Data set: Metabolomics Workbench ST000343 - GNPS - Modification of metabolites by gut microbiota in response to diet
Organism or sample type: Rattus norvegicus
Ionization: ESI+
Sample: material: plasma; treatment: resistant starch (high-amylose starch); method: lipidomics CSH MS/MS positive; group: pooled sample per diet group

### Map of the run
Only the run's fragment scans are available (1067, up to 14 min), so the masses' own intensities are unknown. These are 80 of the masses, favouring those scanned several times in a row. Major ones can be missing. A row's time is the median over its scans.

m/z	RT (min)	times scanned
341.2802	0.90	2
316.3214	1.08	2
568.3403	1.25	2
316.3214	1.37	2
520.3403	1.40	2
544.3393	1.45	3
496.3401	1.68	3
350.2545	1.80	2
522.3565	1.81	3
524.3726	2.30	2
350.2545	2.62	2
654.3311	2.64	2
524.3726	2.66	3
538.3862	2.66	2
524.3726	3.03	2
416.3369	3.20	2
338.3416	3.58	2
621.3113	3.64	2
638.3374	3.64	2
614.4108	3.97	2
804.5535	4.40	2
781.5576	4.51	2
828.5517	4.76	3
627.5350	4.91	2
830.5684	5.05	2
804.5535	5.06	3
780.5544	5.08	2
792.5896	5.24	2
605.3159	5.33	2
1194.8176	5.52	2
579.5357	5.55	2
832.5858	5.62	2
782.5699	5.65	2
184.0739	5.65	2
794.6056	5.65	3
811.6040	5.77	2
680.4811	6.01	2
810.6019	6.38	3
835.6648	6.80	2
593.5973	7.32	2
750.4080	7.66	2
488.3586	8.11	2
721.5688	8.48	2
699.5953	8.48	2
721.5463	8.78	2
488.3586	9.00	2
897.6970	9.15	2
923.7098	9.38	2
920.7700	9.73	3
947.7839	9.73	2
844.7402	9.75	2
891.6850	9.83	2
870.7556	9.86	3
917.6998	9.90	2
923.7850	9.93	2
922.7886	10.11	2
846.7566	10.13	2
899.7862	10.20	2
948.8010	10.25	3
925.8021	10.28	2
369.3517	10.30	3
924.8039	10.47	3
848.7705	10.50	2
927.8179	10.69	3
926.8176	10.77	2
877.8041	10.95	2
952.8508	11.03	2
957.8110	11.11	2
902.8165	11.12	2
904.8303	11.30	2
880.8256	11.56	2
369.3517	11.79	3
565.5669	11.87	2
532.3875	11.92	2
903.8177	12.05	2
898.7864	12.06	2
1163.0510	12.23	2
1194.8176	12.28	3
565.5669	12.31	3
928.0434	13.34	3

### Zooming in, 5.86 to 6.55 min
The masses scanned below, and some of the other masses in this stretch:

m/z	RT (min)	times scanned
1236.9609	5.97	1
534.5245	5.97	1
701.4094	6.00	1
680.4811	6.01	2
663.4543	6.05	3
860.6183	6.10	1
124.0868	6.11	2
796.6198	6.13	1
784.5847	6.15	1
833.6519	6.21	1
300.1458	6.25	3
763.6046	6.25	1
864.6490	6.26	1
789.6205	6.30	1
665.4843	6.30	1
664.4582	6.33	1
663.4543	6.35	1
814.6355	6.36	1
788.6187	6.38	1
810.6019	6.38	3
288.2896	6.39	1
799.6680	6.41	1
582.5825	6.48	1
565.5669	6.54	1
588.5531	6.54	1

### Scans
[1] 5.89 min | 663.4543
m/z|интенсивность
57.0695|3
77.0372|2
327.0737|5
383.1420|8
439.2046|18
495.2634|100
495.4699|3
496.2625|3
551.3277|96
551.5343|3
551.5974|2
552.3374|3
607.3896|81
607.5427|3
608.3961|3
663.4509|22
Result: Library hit: Tris(2,4-di-tert-butylphenyl)phosphate; C42H63O4P; [M+H]+; CC(C)(C)c1ccc(OP(=O)(Oc2ccc(C(C)(C)C)cc2C(C)(C)C)Oc2ccc(C(C)(C)C)cc2C(C)(C)C)c(C(C)(C)C)c1. Class: Organic acids and derivatives / Organic phosphoric acids and derivatives.
Peaks:
  495.2634: C30H40O4P+ loss of C12H24
  551.3277: C34H48O4P+ loss of C8H16
  607.3896: C38H56O4P+ loss of C4H8
  663.4509: C42H64O4P+ precursor

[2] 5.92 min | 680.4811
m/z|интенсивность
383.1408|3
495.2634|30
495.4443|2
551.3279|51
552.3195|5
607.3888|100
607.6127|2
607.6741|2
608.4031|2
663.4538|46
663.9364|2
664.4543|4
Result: [M+NH4]+ of C42H63O4P, probably Tris(2,4-di-tert-butylphenyl)phosphate, CC(C)(C)c1ccc(OP(=O)(Oc2ccc(C(C)(C)C)cc2C(C)(C)C)Oc2ccc(C(C)(C)C)cc2C(C)(C)C)c(C(C)(C)C)c1. Class: Organic phosphoric acids and derivatives.
Candidates for C42H63O4P [M+NH4]+, with the chance of each:
  71% Tris(2,4-di-tert-butylphenyl)phosphate, CC(C)(C)c1ccc(OP(=O)(Oc2ccc(C(C)(C)C)cc2C(C)(C)C)Oc2ccc(C(C)(C)C)cc2C(C)(C)C)c(C(C)(C)C)c1
  4% tris(3,5-ditert-butylphenyl) phosphate, CC(C)(C)c1cc(OP(=O)(Oc2cc(C(C)(C)C)cc(C(C)(C)C)c2)Oc2cc(C(C)(C)C)cc(C(C)(C)C)c2)cc(C(C)(C)C)c1
  25% none of these
Peaks:
  495.2634: C30H40O4P+ loss of C12H27N
  551.3279: C34H48O4P+ loss of C8H19N
  607.3888: C38H56O4P+ loss of C4H11N
  663.4538: C42H64O4P+ loss of NH3

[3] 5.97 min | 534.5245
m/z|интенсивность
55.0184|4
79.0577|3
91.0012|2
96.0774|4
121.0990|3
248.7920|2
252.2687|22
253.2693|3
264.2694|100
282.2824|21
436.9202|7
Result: [M+H-H2O]+ of Cer 18:1;O2/17:0, C35H69NO3 (rule-based lipid annotation). Double-bond positions are not determined.
Peaks:
  55.0184: C3H3O+
  252.2687: C17H34N+

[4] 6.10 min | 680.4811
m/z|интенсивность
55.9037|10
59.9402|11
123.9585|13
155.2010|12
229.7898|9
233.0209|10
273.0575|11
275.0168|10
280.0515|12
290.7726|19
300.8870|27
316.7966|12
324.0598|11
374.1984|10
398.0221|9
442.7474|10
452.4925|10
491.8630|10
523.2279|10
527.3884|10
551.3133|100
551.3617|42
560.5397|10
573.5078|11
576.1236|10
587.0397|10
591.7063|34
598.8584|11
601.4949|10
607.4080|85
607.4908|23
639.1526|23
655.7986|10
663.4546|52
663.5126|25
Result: Best ion formula, uncertain: C42H67NO4P+. A better scan would help confirm this. Some main peaks are unassigned, so the spectrum may be mixed.

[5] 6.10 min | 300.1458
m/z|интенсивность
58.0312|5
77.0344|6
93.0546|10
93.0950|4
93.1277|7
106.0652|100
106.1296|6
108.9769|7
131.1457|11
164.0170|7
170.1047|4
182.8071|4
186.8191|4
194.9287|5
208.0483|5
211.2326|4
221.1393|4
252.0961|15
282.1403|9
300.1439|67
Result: Fragments with one fitting formula: 106.0652 C7H8N+, 93.0546 C3H9O3+.

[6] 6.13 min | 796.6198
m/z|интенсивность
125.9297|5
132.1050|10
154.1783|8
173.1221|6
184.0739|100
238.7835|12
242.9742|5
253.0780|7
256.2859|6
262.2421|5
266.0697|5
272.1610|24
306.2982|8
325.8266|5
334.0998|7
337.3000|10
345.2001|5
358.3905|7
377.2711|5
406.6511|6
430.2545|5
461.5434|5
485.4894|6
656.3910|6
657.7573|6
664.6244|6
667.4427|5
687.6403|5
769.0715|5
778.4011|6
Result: [M+H]+ of PC O-38:4, C46H86NO7P (rule-based lipid annotation). Sum composition; the individual chains are not resolved.
Peaks:
  272.1610: C10H27NO5P+
  485.4894: C31H65O3+
  664.6244: C42H82NO4+ loss of C4H5O3P

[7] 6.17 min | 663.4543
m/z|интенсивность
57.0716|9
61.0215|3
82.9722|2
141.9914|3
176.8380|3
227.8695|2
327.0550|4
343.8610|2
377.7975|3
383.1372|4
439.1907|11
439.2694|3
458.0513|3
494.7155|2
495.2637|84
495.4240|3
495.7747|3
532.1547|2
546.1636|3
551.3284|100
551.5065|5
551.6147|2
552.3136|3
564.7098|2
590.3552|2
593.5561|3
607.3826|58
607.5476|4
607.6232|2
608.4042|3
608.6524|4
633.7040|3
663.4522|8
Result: [M+H]+ of C42H63O4P, probably Tris(2,4-di-tert-butylphenyl)phosphate, CC(C)(C)c1ccc(OP(=O)(Oc2ccc(C(C)(C)C)cc2C(C)(C)C)Oc2ccc(C(C)(C)C)cc2C(C)(C)C)c(C(C)(C)C)c1. A better scan would help confirm this.
Candidates for C42H63O4P [M+H]+, with the chance of each:
  74% Tris(2,4-di-tert-butylphenyl)phosphate, CC(C)(C)c1ccc(OP(=O)(Oc2ccc(C(C)(C)C)cc2C(C)(C)C)Oc2ccc(C(C)(C)C)cc2C(C)(C)C)c(C(C)(C)C)c1
  4% tris(3,5-ditert-butylphenyl) phosphate, CC(C)(C)c1cc(OP(=O)(Oc2cc(C(C)(C)C)cc(C(C)(C)C)c2)Oc2cc(C(C)(C)C)cc(C(C)(C)C)c2)cc(C(C)(C)C)c1
  22% none of these
Peaks:
  495.2637: C30H40O4P+ loss of C12H24
  551.3284: C34H48O4P+ loss of C8H16
  663.4522: C42H64O4P+ precursor

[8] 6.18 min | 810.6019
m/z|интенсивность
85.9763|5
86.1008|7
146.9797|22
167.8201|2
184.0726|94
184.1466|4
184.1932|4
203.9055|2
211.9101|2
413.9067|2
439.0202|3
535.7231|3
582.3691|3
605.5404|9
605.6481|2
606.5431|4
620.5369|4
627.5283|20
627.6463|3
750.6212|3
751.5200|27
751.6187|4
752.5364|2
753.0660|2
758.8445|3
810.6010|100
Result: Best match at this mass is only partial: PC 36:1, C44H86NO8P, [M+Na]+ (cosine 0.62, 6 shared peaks).

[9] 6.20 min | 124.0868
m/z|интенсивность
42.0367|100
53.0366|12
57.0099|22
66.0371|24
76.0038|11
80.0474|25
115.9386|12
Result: Likely formula C6H9N3 ([M+H]+, ion C6H10N3+). Some main peaks are unassigned, so the spectrum may be mixed.

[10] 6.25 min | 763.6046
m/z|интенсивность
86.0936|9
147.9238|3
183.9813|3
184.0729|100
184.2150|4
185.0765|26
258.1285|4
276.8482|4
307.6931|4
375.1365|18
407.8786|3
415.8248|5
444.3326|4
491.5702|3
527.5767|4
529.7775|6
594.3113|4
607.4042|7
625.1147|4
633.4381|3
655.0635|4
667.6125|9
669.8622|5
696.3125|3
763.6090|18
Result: Tentatively the lipid PC 34:0 (C42H84NO8P, [M+H]+). The selected precursor is its M+1 isotope peak.

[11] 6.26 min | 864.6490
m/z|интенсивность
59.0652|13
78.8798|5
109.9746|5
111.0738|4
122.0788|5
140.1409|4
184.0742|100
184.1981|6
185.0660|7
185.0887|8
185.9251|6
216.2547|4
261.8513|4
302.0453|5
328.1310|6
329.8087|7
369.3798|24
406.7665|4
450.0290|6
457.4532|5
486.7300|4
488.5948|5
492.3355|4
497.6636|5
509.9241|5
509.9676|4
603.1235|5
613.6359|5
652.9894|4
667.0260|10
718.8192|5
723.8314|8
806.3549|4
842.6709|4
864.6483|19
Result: PC 42:5, C50H90NO8P, [M+H]+; phosphatidylcholine by its class-specific fragments.

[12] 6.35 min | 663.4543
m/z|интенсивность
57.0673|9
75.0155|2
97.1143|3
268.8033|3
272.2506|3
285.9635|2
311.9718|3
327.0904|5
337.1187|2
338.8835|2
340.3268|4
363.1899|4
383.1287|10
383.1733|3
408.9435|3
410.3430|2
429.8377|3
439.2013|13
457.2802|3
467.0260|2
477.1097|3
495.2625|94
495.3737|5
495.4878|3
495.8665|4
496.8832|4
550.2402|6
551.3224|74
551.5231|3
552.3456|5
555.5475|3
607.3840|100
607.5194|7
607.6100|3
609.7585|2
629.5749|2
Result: Composition C42H64O4P+; not identified further. A better scan would help confirm this. Some main peaks are unassigned, so the spectrum may be mixed.

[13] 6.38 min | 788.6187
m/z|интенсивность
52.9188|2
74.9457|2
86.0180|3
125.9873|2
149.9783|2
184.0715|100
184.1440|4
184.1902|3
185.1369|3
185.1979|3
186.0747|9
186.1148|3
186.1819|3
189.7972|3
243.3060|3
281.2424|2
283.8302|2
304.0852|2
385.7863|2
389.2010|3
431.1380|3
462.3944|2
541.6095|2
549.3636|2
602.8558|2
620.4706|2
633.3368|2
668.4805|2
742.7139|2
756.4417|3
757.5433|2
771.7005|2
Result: phosphatidylcholine; PC 36:1; C44H86NO8P; [M+H]+.
Peaks:
  186.0747: C8H12NO4+

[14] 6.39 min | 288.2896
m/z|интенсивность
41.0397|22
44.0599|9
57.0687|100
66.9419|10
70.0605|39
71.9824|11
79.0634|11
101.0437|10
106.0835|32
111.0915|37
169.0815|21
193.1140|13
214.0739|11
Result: Composition C17H38NO2+; not identified further. Some main peaks are unassigned, so the spectrum may be mixed.

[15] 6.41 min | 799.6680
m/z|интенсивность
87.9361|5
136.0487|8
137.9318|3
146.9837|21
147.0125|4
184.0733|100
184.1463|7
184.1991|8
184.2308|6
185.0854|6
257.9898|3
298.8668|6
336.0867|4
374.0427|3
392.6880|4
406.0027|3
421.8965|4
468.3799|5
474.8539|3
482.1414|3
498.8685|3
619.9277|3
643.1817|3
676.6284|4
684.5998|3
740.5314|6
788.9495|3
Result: Likely formula C46H91N2O6P ([M+H]+, ion C46H92N2O6P+).
Peaks:
  146.9837: C4H4O4P+
  184.0733: C5H15NO4P+
  468.3799: C24H55NO5P+

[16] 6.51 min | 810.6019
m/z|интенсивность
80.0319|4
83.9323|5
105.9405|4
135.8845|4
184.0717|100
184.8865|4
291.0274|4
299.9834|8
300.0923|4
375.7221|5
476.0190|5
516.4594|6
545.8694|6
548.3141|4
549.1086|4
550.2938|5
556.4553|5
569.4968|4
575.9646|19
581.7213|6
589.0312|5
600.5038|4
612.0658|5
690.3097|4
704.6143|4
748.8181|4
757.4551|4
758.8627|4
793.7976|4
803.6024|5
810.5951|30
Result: Comes out with scan 13, and together they fit one molecule, C44H86NO8P, as [M+H]+ there and [M+Na]+ here. From this scan alone: phosphatidylcholine; PC 38:4; C46H84NO8P; [M+H]+.
Peaks:
  516.4594: C30H62NO5+
  810.5951: C46H85NO8P+ precursor

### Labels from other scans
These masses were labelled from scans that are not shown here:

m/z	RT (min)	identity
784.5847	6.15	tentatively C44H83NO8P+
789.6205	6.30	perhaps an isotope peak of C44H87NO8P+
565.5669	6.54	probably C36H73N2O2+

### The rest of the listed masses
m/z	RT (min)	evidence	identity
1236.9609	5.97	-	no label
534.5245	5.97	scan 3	Cer 18:1;O2/17:0, C35H69NO3 [M+H-H2O]+
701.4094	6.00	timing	probably [M+K]+ of the molecule that gives 680.4811 (likely Tris(2,4-di-tert-butylphenyl)phosphate), usually a lab contaminant
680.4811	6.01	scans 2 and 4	likely Tris(2,4-di-tert-butylphenyl)phosphate, C42H63O4P [M+NH4]+, usually a lab contaminant
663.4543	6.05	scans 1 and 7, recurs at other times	putatively Tris(2,4-di-tert-butylphenyl)phosphate, C42H63O4P [M+H]+, usually a lab contaminant (perhaps background, or a peak's tail)
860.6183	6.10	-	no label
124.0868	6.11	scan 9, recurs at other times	probably C6H9N3 [M+H]+ (the spectrum may be mixed) (perhaps background, or a peak's tail)
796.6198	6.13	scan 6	PC O-38:4, C46H86NO7P [M+H]+
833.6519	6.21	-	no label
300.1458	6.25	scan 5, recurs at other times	no label (perhaps background, or a peak's tail)
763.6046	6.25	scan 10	perhaps an isotope peak of C42H85NO8P+
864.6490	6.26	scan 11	PC 42:5, C50H90NO8P [M+H]+
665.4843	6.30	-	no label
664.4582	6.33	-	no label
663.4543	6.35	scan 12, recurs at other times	probably C42H64O4P+ (the spectrum may be mixed) (perhaps background, or a peak's tail)
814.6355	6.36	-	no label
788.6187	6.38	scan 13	PC 36:1, C44H86NO8P [M+H]+
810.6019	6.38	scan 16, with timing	PC 38:4, C46H84NO8P [M+H]+, though it may just be [M+Na]+ of the molecule that gives 788.6187 (PC 36:1)
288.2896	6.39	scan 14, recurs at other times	probably C17H38NO2+ (the spectrum may be mixed) (perhaps background, or a peak's tail)
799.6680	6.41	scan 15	probably C46H91N2O6P [M+H]+
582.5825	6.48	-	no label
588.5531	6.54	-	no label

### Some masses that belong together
- At 6.01 min, 2 masses probably come from one molecule, likely Tris(2,4-di-tert-butylphenyl)phosphate (C42H63O4P), usually a lab contaminant: 680.4811 [M+NH4]+ and 701.4094 [M+K]+.